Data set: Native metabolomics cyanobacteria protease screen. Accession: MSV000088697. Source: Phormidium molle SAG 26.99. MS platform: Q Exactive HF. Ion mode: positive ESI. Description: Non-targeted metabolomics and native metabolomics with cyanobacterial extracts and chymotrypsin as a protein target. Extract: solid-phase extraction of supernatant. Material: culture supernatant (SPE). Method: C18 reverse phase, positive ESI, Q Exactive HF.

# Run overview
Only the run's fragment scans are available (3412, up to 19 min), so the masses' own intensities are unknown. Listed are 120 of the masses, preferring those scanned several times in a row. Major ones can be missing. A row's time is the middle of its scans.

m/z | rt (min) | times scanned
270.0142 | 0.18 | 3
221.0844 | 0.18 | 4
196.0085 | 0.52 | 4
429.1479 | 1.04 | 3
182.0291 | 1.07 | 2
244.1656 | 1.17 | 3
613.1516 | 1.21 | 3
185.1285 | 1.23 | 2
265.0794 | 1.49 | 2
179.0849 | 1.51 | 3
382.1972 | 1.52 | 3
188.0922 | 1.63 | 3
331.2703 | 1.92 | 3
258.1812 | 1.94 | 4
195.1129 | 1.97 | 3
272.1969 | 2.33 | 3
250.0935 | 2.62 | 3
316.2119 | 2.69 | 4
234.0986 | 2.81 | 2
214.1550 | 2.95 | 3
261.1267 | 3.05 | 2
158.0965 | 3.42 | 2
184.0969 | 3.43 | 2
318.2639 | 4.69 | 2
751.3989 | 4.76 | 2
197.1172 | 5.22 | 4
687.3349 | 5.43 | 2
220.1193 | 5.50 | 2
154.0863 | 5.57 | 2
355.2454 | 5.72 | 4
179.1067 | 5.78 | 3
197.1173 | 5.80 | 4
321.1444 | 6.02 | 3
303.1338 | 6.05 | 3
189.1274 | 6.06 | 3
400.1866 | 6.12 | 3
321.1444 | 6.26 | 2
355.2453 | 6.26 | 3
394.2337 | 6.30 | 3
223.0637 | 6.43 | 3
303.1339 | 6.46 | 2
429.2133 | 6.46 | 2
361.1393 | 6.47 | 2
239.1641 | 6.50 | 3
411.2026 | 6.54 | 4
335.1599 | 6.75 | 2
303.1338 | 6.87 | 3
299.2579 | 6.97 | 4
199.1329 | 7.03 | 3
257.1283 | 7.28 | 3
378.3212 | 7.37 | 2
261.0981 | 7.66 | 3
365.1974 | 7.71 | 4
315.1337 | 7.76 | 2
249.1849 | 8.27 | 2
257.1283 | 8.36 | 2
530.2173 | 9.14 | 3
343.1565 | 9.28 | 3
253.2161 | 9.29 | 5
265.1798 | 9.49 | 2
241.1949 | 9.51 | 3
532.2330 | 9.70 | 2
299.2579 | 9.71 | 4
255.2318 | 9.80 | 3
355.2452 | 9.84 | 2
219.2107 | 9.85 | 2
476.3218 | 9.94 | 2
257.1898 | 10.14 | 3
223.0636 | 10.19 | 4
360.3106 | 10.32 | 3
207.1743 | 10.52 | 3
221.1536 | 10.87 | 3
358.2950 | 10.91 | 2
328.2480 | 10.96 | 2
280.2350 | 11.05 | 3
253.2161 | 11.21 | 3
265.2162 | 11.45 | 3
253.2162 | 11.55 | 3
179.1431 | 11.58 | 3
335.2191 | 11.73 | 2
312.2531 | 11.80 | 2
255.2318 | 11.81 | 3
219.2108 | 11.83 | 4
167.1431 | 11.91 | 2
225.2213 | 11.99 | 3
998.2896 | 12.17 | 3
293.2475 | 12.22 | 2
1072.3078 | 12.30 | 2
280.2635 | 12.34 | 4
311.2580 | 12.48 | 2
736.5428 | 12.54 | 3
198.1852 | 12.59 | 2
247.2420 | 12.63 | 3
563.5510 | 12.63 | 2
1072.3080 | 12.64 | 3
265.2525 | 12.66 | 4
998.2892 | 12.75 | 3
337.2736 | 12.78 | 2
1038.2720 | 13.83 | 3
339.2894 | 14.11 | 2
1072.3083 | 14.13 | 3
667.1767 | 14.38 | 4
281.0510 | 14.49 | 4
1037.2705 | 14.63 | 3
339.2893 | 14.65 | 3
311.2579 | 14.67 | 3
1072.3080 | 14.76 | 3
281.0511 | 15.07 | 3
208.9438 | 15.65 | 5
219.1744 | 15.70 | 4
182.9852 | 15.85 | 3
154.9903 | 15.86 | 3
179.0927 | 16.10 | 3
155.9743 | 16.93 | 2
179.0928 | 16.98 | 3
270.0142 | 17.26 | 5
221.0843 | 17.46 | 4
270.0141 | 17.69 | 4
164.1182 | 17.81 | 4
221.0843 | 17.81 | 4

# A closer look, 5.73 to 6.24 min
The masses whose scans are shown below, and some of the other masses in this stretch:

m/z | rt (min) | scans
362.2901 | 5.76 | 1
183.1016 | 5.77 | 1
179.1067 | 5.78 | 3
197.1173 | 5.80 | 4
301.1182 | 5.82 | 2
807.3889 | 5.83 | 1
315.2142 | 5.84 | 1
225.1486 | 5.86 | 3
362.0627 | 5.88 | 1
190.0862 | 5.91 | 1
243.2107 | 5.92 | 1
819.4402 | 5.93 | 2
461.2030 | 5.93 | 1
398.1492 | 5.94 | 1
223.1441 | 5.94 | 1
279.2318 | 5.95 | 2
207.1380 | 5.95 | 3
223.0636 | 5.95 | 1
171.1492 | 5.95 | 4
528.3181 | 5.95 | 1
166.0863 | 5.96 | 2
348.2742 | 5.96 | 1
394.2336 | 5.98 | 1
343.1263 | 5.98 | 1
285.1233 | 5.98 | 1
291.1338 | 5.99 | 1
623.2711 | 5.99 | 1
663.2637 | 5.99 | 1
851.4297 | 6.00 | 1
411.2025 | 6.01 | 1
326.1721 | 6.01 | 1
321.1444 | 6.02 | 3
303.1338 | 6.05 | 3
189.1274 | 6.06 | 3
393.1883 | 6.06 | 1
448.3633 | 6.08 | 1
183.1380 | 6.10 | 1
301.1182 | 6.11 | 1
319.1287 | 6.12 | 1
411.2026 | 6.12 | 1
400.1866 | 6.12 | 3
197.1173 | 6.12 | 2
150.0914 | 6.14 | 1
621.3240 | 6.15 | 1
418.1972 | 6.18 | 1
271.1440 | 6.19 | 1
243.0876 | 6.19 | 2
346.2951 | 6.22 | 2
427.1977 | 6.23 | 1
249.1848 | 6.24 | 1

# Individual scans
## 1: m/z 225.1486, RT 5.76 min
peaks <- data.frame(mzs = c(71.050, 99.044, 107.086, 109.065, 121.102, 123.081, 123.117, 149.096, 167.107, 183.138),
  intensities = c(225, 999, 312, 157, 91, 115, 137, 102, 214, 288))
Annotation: Composition C13H21O3+; not identified further.
Peak formulas, by exact mass: 183.138 C11H19O2+ (C2H2O lost); 167.107 C10H15O2+ (C3H6O lost); 149.096 C10H13O+ (C3H8O2 lost); 123.117 C9H15+ (C4H6O3 lost); 123.081 C8H11O+ (C5H10O2 lost); 121.102 C9H13+ (C4H8O3 lost); 109.065 C7H9O+ (C6H12O2 lost); 107.086 C8H11+ (C5H10O3 lost); 99.044 C5H7O2+ (C8H14O lost); 71.050 C4H7O+ (C9H14O2 lost)

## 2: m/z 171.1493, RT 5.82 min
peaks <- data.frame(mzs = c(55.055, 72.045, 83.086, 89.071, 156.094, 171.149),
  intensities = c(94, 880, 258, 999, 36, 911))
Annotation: Ion C9H19N2O+, likely [M+H]+ of C9H18N2O; structure open.
Peak formulas, by exact mass: 171.149 C9H19N2O+ (precursor); 89.071 C3H9N2O+ (C6H10 lost); 83.086 C6H11+ (C3H8N2O lost); 72.045 C3H6NO+ (C6H13N lost); 55.055 C4H7+ (C5H12N2O lost)
Candidates for C9H18N2O [M+H]+, with the chance of each: 3-Cyclohexyl-1,1-dimethylurea, CN(C)C(=O)NC1CCCCC1 0.28; none of these 0.72

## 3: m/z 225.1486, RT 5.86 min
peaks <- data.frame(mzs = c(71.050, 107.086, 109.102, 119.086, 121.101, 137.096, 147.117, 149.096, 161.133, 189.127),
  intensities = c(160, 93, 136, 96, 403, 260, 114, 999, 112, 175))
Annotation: Ion C13H21O3+, likely [M+H]+ of C13H20O3; structure open.
Peak formulas, by exact mass: 189.127 C13H17O+ (2 H2O lost); 161.133 C12H17+ (CH2O2 + H2O lost); 149.096 C10H13O+ (C3H8O2 lost); 147.117 C11H15+ (C2H6O3 lost); 137.096 C9H13O+ (C4H8O2 lost); 121.101 C9H13+ (C4H8O3 lost); 119.086 C9H11+ (C4H10O3 lost); 109.102 C8H13+ (C5H8O3 lost); 107.086 C8H11+ (C5H10O3 lost); 71.050 C4H7O+ (C9H14O2 lost)

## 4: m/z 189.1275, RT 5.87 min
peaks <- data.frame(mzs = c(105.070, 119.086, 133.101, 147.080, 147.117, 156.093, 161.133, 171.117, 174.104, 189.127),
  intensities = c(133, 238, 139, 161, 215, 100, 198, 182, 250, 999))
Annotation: Composition C13H17O+; not identified further.
Peak formulas, by exact mass: 189.127 C13H17O+ (precursor); 174.104 C12H14O+•; 171.117 C13H15+ (H2O lost); 161.133 C12H17+ (CO lost); 156.093 C12H12+•; 147.117 C11H15+ (C2H2O lost); 147.080 C10H11O+ (C3H6 lost); 133.101 C10H13+ (C3H4O lost); 119.086 C9H11+ (C4H6O lost); 105.070 C8H9+ (C5H8O lost)

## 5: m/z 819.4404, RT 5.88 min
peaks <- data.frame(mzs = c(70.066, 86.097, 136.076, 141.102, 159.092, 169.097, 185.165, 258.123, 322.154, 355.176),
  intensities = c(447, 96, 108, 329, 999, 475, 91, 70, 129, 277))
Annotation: Small ions: 169.097 C8H13N2O2+, 159.092 C10H11N2+, 141.102 C7H13N2O+, 136.076 C8H10NO+, 86.097 C5H12N+, 70.066 C4H8N+. Commonly read as 159.092 (tryptophan immonium), 70.066 (proline immonium), though other structures fit. Formula: undetermined. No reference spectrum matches.

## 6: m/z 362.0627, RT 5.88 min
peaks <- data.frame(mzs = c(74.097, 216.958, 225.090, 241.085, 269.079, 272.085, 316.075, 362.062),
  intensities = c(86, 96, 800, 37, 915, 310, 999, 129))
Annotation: Level 4: C16H15N3O3S2 | [M+H]+.
Peak formulas, by exact mass: 362.062 C16H16N3O3S2+ (precursor); 316.075 C15H14N3O3S+ (CH2S lost); 272.085 C14H14N3OS+ (C2H2O2S lost); 269.079 C14H11N3O3+•; 225.090 C13H11N3O+•

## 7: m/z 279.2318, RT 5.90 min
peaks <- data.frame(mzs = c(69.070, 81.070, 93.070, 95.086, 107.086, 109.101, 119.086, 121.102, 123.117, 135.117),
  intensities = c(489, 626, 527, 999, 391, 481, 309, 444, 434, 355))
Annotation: Composition C18H31O2+; not identified further. Class: Fatty Acyls.
Peak formulas, by exact mass: 135.117 C10H15+ (C8H16O2 lost); 123.117 C9H15+ (C9H16O2 lost); 121.102 C9H13+ (C9H18O2 lost); 119.086 C9H11+ (C9H20O2 lost); 109.101 C8H13+ (C10H18O2 lost); 107.086 C8H11+ (C10H20O2 lost); 95.086 C7H11+ (C11H20O2 lost); 93.070 C7H9+ (C11H22O2 lost); 81.070 C6H9+ (C12H22O2 lost); 69.070 C5H9+

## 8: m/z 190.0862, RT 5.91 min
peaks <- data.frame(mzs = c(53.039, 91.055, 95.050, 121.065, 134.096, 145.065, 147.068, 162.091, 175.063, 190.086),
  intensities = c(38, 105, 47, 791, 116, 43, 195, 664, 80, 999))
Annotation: Composition C11H12NO2+; not identified further.
Peak formulas, by exact mass: 190.086 C11H12NO2+ (precursor); 175.063 C10H9NO2+•; 162.091 C10H12NO+ (CO lost); 147.068 C9H9NO+•; 145.065 C10H9O+ (CH3NO lost); 134.096 C9H12N+ (C2O2 lost); 121.065 C8H9O+ (C3H3NO lost); 95.050 C6H7O+ (C5H5NO lost); 91.055 C7H7+ (C4H5NO2 lost); 53.039 C4H5+ (C7H7NO2 lost)

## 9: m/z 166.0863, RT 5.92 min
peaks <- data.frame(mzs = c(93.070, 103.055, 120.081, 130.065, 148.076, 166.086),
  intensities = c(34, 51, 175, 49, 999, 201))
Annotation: Ion C9H12NO2+, likely [M+H]+ of C9H11NO2; structure open.
Peak formulas, by exact mass: 166.086 C9H12NO2+ (precursor); 148.076 C9H10NO+ (H2O lost); 130.065 C9H8N+ (2 H2O lost); 120.081 C8H10N+ (CH2O2 lost); 103.055 C8H7+ (CH5NO2 lost)

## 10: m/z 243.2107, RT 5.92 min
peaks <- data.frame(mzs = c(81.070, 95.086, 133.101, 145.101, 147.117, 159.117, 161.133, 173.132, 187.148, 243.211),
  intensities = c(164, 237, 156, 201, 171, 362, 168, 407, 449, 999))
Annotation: Composition C18H27+; not identified further.
Peak formulas, by exact mass: 243.211 C18H27+ (precursor); 187.148 C14H19+ (C4H8 lost); 173.132 C13H17+ (C5H10 lost); 161.133 C12H17+ (C6H10 lost); 159.117 C12H15+ (C6H12 lost); 147.117 C11H15+ (C7H12 lost); 145.101 C11H13+ (C7H14 lost); 133.101 C10H13+ (C8H14 lost); 95.086 C7H11+ (C11H16 lost); 81.070 C6H9+ (C12H18 lost)
Candidates for C18H28O [M+H-H2O]+, with the chance of each: CCC=CCC=CCC=CC=CC(O)CC=CCC (in silico) 0.04; CCC=CCC=CC=CC(O)CC=CCC=CCC (in silico) 0.03; CCC=CCC=CCC=CCC=CC=CC(O)CC (in silico) 0.03; none of these 0.90

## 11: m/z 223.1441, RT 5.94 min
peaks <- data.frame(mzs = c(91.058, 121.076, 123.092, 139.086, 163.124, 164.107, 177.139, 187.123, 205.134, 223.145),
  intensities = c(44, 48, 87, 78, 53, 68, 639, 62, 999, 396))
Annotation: Composition C12H19N2O2+; not identified further.
Peak formulas, by exact mass: 223.145 C12H19N2O2+ (precursor); 205.134 C12H17N2O+ (H2O lost); 187.123 C12H15N2+ (2 H2O lost); 177.139 C11H17N2+ (CH2O2 lost); 164.107 C10H14NO+ (C2H5NO lost); 163.124 C10H15N2+ (C2H4O2 lost); 139.086 C7H11N2O+ (C5H8O lost); 123.092 C7H11N2+ (C5H8O2 lost); 121.076 C7H9N2+ (C5H10O2 lost)

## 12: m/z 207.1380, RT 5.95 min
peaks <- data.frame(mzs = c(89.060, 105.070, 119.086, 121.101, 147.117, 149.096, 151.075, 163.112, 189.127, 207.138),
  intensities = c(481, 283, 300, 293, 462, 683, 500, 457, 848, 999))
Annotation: Composition C13H19O2+; not identified further.
Peak formulas, by exact mass: 207.138 C13H19O2+ (precursor); 189.127 C13H17O+ (H2O lost); 163.112 C11H15O+ (C2H4O lost); 151.075 C9H11O2+ (C4H8 lost); 149.096 C10H13O+ (C3H6O lost); 147.117 C11H15+ (C2H4O2 lost); 121.101 C9H13+ (C4H6O2 lost); 119.086 C9H11+ (C4H8O2 lost); 105.070 C8H9+ (C5H10O2 lost)
Candidates for C13H18O2 [M+H]+, with the chance of each: 3,5,5-trimethyl-4-[(E)-3-oxobut-1-enyl]cyclohex-3-en-1-one, CC(=O)C=CC1=C(C)CC(=O)CC1(C)C 0.06; 4-Oxo-b-ionone, CC(=O)C=CC1=C(C)C(=O)CCC1(C)C 0.04; none of these 0.90

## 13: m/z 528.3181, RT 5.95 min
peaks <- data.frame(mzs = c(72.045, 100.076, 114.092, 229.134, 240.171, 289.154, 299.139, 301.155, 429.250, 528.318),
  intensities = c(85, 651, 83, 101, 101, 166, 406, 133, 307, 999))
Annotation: Small ions: 114.092 C6H12NO+, 100.076 C5H10NO+, 72.045 C3H6NO+. Formula: undetermined. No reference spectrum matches.

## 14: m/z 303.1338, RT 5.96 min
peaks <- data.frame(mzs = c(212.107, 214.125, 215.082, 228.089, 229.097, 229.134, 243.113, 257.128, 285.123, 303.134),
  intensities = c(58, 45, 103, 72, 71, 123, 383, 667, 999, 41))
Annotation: Ion C16H19N2O4+, likely [M+H]+ of C16H18N2O4; structure open.
Peak formulas, by exact mass: 303.134 C16H19N2O4+ (precursor); 285.123 C16H17N2O3+ (H2O lost); 257.128 C15H17N2O2+ (CH2O2 lost); 243.113 C14H15N2O2+ (C2H4O2 lost); 229.134 C14H17N2O+ (C2H2O3 lost); 229.097 C13H13N2O2+ (C3H6O2 lost); 215.082 C12H11N2O2+ (C4H8O2 lost); 212.107 C14H14NO+ (C2H5NO3 lost)
Candidates for C16H18N2O4 [M+H]+, with the chance of each: C=CC1=C(C)C(=CC2=C(C)C(CCC(=O)O)C(=O)N2)NC1=O 0.23; C=CC1=C(C)C(=O)NC1=CC1=C(C)C(CCC(=O)O)C(=O)N1 0.23; none of these 0.54

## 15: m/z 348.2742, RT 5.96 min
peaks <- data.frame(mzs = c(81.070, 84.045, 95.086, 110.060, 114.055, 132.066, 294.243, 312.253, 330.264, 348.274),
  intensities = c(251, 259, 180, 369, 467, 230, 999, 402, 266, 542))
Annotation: Ion C18H38NO5+, likely [M+H]+ of C18H37NO5; structure open.
Peak formulas, by exact mass: 348.274 C18H38NO5+ (precursor); 330.264 C18H36NO4+ (H2O lost); 294.243 C18H32NO2+ (3 H2O lost); 132.066 C5H10NO3+; 114.055 C5H8NO2+; 110.060 C6H8NO+; 95.086 C7H11+; 84.045 C4H6NO+; 81.070 C6H9+
Candidates for C18H37NO5 [M+H]+, with the chance of each: OCCCCCCCCCCCCC(O)C1NC(CO)C(O)C1O 0.25; Broussonetine M, OCCCC(O)CCCCCCCCCC1NC(CO)C(O)C1O 0.12; OCCCCC(O)CCCCCCCCC1NC(CO)C(O)C1O 0.05; none of these 0.58

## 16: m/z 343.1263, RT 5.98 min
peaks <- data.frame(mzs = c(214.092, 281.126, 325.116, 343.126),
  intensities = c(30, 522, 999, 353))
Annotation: Tentative composition C16H20N2NaO5+. This ion alone may not settle the call.
Peak formulas, by exact mass: 343.126 C16H20N2NaO5+ (precursor); 325.116 C16H18N2NaO4+ (H2O lost); 281.126 C15H18N2NaO2+ (CH2O3 lost)

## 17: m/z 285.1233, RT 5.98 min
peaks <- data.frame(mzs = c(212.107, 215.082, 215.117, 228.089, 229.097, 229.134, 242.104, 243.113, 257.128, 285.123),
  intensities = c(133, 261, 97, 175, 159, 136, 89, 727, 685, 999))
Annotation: Appears at about the same time as scan 14, and together they fit one molecule, C16H18N2O4, as [M+H]+ there and [M+H-H2O]+ here. So this ion is probably C16H17N2O3+.
Peak formulas, by exact mass: 285.123 C16H17N2O3+ (precursor); 257.128 C15H17N2O2+ (CO lost); 243.113 C14H15N2O2+ (C2H2O lost); 229.134 C14H17N2O+ (C2O2 lost); 229.097 C13H13N2O2+ (C3H4O lost); 228.089 C13H12N2O2+•; 215.082 C12H11N2O2+ (C4H6O lost); 212.107 C14H14NO+ (C2H3NO2 lost)

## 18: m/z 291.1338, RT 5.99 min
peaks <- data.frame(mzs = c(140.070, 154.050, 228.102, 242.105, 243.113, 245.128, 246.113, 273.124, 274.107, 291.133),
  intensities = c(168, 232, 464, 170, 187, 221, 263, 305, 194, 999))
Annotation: Ion C15H19N2O4+, likely [M+H]+ of C15H18N2O4; structure open.
Peak formulas, by exact mass: 291.133 C15H19N2O4+ (precursor); 274.107 C15H16NO4+ (NH3 lost); 273.124 C15H17N2O3+ (H2O lost); 246.113 C14H16NO3+ (CH3NO lost); 245.128 C14H17N2O2+ (CH2O2 lost); 243.113 C14H15N2O2+ (CH4O2 lost); 242.105 C14H14N2O2+•; 228.102 C14H14NO2+ (CH5NO2 lost); 154.050 C7H8NO3+ (C8H11NO lost); 140.070 C7H10NO2+ (C8H9NO2 lost)

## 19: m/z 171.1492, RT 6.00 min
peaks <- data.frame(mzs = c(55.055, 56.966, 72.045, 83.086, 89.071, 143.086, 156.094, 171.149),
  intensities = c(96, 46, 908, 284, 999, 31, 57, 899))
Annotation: Ion C9H19N2O+, likely [M+H]+ of C9H18N2O; structure open.
Peak formulas, by exact mass: 171.149 C9H19N2O+ (precursor); 89.071 C3H9N2O+ (C6H10 lost); 83.086 C6H11+ (C3H8N2O lost); 72.045 C3H6NO+ (C6H13N lost); 55.055 C4H7+ (C5H12N2O lost)
Candidates for C9H18N2O [M+H]+, with the chance of each: 3-Cyclohexyl-1,1-dimethylurea, CN(C)C(=O)NC1CCCCC1 0.28; none of these 0.72

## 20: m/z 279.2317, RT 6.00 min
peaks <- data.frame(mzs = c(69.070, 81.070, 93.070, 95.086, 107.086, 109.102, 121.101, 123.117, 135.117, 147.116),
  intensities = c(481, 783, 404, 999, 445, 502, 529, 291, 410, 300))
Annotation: Composition C18H31O2+; not identified further. Class: Fatty Acyls.
Peak formulas, by exact mass: 147.116 C11H15+ (C7H16O2 lost); 135.117 C10H15+ (C8H16O2 lost); 123.117 C9H15+ (C9H16O2 lost); 121.101 C9H13+ (C9H18O2 lost); 109.102 C8H13+ (C10H18O2 lost); 107.086 C8H11+ (C10H20O2 lost); 95.086 C7H11+ (C11H20O2 lost); 93.070 C7H9+ (C11H22O2 lost); 81.070 C6H9+ (C12H22O2 lost); 69.070 C5H9+

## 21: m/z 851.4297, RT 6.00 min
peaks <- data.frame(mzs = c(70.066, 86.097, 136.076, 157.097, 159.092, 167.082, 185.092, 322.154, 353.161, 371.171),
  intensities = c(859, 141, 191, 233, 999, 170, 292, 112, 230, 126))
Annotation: Small ions: 167.082 C8H11N2O2+, 159.092 C10H11N2+, 136.076 C8H10NO+, 86.097 C5H12N+, 70.066 C4H8N+. Commonly read as 159.092 (tryptophan immonium), 136.076 (tyrosine immonium), 70.066 (proline immonium), though other structures fit. Formula: undetermined. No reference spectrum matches.

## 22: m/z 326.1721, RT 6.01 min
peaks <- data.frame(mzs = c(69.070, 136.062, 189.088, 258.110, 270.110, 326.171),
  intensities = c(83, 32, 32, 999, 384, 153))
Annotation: Precursor loses C4H8 to 270.110, C5H8 to 258.110. Small ions: 69.070 C5H9+. Tentative formulas, best first: C16H28N3S2+ 0.21. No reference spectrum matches.

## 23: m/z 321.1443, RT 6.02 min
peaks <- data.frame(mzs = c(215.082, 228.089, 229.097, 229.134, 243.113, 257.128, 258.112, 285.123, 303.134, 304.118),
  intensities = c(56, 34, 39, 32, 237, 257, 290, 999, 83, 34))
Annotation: Ion C16H21N2O5+, likely [M+H]+ of C16H20N2O5; structure open.
Peak formulas, by exact mass: 285.123 C16H17N2O3+ (2 H2O lost); 258.112 C15H16NO3+ (CH5NO2 lost); 257.128 C15H17N2O2+ (CH2O2 + H2O lost); 243.113 C14H15N2O2+ (C2H6O3 lost); 215.082 C12H11N2O2+ (C4H10O3 lost)

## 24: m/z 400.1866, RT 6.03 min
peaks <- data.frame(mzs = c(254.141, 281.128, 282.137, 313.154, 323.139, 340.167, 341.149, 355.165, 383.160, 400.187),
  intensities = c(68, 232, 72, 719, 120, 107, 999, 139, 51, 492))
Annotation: Composition C21H26N3O5+; not identified further.

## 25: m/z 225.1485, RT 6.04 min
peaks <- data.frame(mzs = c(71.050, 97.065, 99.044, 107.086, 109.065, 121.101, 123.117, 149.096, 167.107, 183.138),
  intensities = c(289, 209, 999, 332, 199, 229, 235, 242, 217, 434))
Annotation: Composition C13H21O3+; not identified further.
Peak formulas, by exact mass: 183.138 C11H19O2+ (C2H2O lost); 167.107 C10H15O2+ (C3H6O lost); 149.096 C10H13O+ (C3H8O2 lost); 123.117 C9H15+ (C4H6O3 lost); 121.101 C9H13+ (C4H8O3 lost); 109.065 C7H9O+ (C6H12O2 lost); 107.086 C8H11+ (C5H10O3 lost); 99.044 C5H7O2+ (C8H14O lost); 97.065 C6H9O+ (C7H12O2 lost); 71.050 C4H7O+ (C9H14O2 lost)

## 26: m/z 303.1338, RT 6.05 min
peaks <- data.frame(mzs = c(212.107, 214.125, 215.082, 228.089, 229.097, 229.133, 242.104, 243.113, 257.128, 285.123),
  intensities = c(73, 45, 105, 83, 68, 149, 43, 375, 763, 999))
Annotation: Elutes with scan 23, and the two masses fit one molecule, C16H20N2O5, as [M+H]+ there and [M+H-H2O]+ here. That would make the ion C16H19N2O4+.
Peak formulas, by exact mass: 285.123 C16H17N2O3+ (H2O lost); 257.128 C15H17N2O2+ (CH2O2 lost); 243.113 C14H15N2O2+ (C2H4O2 lost); 229.133 C14H17N2O+ (C2H2O3 lost); 229.097 C13H13N2O2+ (C3H6O2 lost); 215.082 C12H11N2O2+ (C4H8O2 lost); 212.107 C14H14NO+ (C2H5NO3 lost)
Candidates for C16H18N2O4 [M+H]+, with the chance of each: C=CC1=C(C)C(=CC2=C(C)C(CCC(=O)O)C(=O)N2)NC1=O 0.23; C=CC1=C(C)C(=O)NC1=CC1=C(C)C(CCC(=O)O)C(=O)N1 0.23; none of these 0.54

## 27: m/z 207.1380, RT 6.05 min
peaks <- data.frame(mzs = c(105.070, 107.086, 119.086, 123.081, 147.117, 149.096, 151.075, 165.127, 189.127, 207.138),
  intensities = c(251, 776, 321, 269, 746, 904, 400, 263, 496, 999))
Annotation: Composition C13H19O2+; not identified further.
Peak formulas, by exact mass: 207.138 C13H19O2+ (precursor); 189.127 C13H17O+ (H2O lost); 165.127 C11H17O+ (C2H2O lost); 151.075 C9H11O2+ (C4H8 lost); 149.096 C10H13O+ (C3H6O lost); 147.117 C11H15+ (C2H4O2 lost); 123.081 C8H11O+ (C5H8O lost); 119.086 C9H11+ (C4H8O2 lost); 107.086 C8H11+ (C5H8O2 lost); 105.070 C8H9+ (C5H10O2 lost)

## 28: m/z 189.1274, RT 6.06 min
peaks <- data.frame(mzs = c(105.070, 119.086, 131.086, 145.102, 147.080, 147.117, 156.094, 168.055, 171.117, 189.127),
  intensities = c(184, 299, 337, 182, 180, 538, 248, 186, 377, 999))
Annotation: Composition C13H17O+; not identified further.
Peak formulas, by exact mass: 189.127 C13H17O+ (precursor); 171.117 C13H15+ (H2O lost); 156.094 C12H12+•; 147.117 C11H15+ (C2H2O lost); 147.080 C10H11O+ (C3H6 lost); 145.102 C11H13+ (C2H4O lost); 131.086 C10H11+ (C3H6O lost); 119.086 C9H11+ (C4H6O lost); 105.070 C8H9+ (C5H8O lost)

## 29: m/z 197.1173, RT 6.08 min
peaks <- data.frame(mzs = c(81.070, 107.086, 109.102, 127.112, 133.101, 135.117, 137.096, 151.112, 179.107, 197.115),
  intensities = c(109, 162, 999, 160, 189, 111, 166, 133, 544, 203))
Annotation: Composition C11H17O3+; not identified further.
Peak formulas, by exact mass: 197.115 C11H17O3+ (precursor); 179.107 C11H15O2+ (H2O lost); 151.112 C10H15O+ (CH2O2 lost); 137.096 C9H13O+ (C2H4O2 lost); 135.117 C10H15+ (CH2O3 lost); 133.101 C10H13+ (CH2O2 + H2O lost); 127.112 C8H15O+ (C3H2O2 lost); 109.102 C8H13+ (C3H4O3 lost); 107.086 C8H11+ (C3H6O3 lost); 81.070 C6H9+ (C5H8O3 lost)

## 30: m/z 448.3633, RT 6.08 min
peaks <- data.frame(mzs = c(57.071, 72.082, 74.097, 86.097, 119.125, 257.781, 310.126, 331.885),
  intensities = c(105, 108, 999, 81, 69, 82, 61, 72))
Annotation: Small ions: 86.097 C5H12N+, 74.097 C4H12N+. Tentative formulas, best first: C24H50NO6+ 0.60. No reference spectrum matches.

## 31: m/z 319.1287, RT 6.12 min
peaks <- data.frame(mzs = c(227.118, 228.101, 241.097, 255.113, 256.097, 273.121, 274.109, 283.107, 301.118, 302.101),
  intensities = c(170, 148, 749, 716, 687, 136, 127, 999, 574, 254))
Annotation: Composition C16H19N2O5+; not identified further.
Peak formulas, by exact mass: 274.109 C15H16NO4+ (CH3NO lost); 256.097 C15H14NO3+ (CH5NO2 lost); 255.113 C15H15N2O2+ (CH2O2 + H2O lost); 241.097 C14H13N2O2+ (C2H6O3 lost); 227.118 C14H15N2O+ (C2H4O4 lost)
Candidates for C16H18N2O5 [M+H]+, with the chance of each: C=CC1=C(C)C(=O)NC1(O)C=C1NC(=O)C(CCC(=O)O)=C1C 0.08; C=CC1=C(C)C(O)(C=C2NC(=O)C(CCC(=O)O)=C2C)NC1=O 0.06; none of these 0.86

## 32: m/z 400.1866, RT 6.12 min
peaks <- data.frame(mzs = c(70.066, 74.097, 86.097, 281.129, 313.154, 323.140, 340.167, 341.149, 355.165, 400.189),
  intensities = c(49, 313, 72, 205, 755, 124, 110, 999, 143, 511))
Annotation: Composition C21H26N3O5+; not identified further.
Peak formulas, by exact mass: 400.189 C21H26N3O5+ (precursor); 341.149 C19H21N2O4+ (C2H5NO lost); 340.167 C19H22N3O3+ (C2H4O2 lost); 323.140 C19H19N2O3+ (C2H7NO2 lost); 281.129 C17H17N2O2+ (C4H9NO3 lost); 86.097 C5H12N+; 74.097 C4H12N+; 70.066 C4H8N+

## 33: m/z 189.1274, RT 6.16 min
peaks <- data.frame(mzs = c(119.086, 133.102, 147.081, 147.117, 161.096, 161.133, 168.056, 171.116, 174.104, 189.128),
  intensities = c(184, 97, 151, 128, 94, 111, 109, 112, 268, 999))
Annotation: Composition C13H17O+; not identified further.
Peak formulas, by exact mass: 189.128 C13H17O+ (precursor); 174.104 C12H14O+•; 161.133 C12H17+ (CO lost); 161.096 C11H13O+ (C2H4 lost); 147.117 C11H15+ (C2H2O lost); 147.081 C10H11O+ (C3H6 lost); 133.102 C10H13+ (C3H4O lost); 119.086 C9H11+ (C4H6O lost)

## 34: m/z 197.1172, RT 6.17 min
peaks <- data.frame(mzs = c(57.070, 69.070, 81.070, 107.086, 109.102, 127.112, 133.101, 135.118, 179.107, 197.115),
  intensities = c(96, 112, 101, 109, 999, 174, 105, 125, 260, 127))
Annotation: Composition C11H17O3+; not identified further.
Peak formulas, by exact mass: 179.107 C11H15O2+ (H2O lost); 135.118 C10H15+ (CH2O3 lost); 133.101 C10H13+ (CH2O2 + H2O lost); 127.112 C8H15O+ (C3H2O2 lost); 109.102 C8H13+ (C3H4O3 lost); 107.086 C8H11+ (C3H6O3 lost); 81.070 C6H9+ (C5H8O3 lost); 69.070 C5H9+ (C6H8O3 lost); 57.070 C4H9+ (C7H8O3 lost)

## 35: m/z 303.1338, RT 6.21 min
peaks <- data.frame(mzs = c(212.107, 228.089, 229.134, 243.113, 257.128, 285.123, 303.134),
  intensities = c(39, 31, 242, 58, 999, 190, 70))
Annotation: Elutes with scan 23, and the two masses fit one molecule, C16H20N2O5, as [M+H]+ there and [M+H-H2O]+ here. That would make the ion C16H19N2O4+.
Peak formulas, by exact mass: 303.134 C16H19N2O4+ (precursor); 285.123 C16H17N2O3+ (H2O lost); 257.128 C15H17N2O2+ (CH2O2 lost); 243.113 C14H15N2O2+ (C2H4O2 lost); 229.134 C14H17N2O+ (C2H2O3 lost)
Candidates for C16H18N2O4 [M+H]+, with the chance of each: C=CC1=C(C)C(=CC2=C(C)C(CCC(=O)O)C(=O)N2)NC1=O 0.10; CCC1=C(C)C(=O)NC1=CC1=NC(=O)C(CCC(=O)O)=C1C (in silico) 0.07; none of these 0.83

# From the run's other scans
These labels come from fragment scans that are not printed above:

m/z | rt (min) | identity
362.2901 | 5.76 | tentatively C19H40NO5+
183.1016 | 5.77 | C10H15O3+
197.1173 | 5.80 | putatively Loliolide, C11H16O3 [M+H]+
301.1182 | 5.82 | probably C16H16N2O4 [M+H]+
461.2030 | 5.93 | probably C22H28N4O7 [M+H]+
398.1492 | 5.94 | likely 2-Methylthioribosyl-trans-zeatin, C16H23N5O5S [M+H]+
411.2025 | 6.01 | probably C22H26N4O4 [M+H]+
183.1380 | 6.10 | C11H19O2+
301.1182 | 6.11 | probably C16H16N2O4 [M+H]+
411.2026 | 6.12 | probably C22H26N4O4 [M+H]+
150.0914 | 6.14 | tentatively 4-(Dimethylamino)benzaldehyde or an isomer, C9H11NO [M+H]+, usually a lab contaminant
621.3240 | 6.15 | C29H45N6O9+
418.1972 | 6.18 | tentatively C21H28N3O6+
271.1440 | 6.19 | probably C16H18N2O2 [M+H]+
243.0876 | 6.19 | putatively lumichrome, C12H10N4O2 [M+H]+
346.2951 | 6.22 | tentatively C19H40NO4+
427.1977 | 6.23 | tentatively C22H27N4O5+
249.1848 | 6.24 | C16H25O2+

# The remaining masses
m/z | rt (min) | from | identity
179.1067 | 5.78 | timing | probably [M+H-H2O]+ of the molecule that gives 197.1173 (putatively Loliolide)
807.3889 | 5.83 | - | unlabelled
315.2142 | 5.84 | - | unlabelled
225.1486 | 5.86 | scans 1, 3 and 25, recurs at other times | probably C13H20O3 [M+H]+ (perhaps background, or a peak's tail)
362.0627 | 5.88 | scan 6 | probably C16H15N3O3S2 [M+H]+
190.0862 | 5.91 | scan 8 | C11H12NO2+
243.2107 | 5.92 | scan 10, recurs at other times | C18H27+ (perhaps background, or a peak's tail)
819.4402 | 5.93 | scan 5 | unlabelled
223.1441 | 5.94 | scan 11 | C12H19N2O2+
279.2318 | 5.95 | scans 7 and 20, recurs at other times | C18H31O2+ (perhaps background, or a peak's tail)
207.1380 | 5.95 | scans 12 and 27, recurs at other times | C13H19O2+ (perhaps background, or a peak's tail)
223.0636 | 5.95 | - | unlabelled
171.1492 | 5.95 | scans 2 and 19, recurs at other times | probably C9H18N2O [M+H]+ (perhaps background, or a peak's tail)
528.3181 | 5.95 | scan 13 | unlabelled
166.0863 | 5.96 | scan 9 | probably C9H11NO2 [M+H]+
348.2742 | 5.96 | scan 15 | probably C18H37NO5 [M+H]+
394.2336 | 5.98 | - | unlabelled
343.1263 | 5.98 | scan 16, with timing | probably [M+Na]+ of the molecule that gives 321.1444 (C16H20N2O5)
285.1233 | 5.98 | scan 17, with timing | probably [M+H-2H2O]+ of the molecule that gives 321.1444 (C16H20N2O5)
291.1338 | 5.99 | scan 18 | probably C15H18N2O4 [M+H]+
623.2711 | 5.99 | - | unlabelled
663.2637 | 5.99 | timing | probably [2M+Na]+ of the molecule that gives 321.1444 (C16H20N2O5)
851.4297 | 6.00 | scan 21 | unlabelled
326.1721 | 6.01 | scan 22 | unlabelled
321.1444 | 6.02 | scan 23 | probably C16H20N2O5 [M+H]+
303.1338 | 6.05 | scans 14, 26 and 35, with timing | probably [M+H-H2O]+ of the molecule that gives 321.1444 (C16H20N2O5)
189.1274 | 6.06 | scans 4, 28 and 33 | C13H17O+
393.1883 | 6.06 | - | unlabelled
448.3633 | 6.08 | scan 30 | unlabelled
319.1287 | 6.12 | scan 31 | C16H19N2O5+
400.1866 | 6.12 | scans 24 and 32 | probably C21H26N3O5+
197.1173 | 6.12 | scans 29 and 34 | C11H17O3+

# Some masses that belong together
- At 5.80 min, 2 masses probably come from one molecule, putatively Loliolide (C11H16O3): 197.1173 [M+H]+ and 179.1067 [M+H-H2O]+.
- At 6.02 min, 5 masses probably come from one molecule, C16H20N2O5: 321.1444 [M+H]+, 343.1263 [M+Na]+, 303.1338 [M+H-H2O]+, 285.1233 [M+H-2H2O]+ and 663.2637 [2M+Na]+.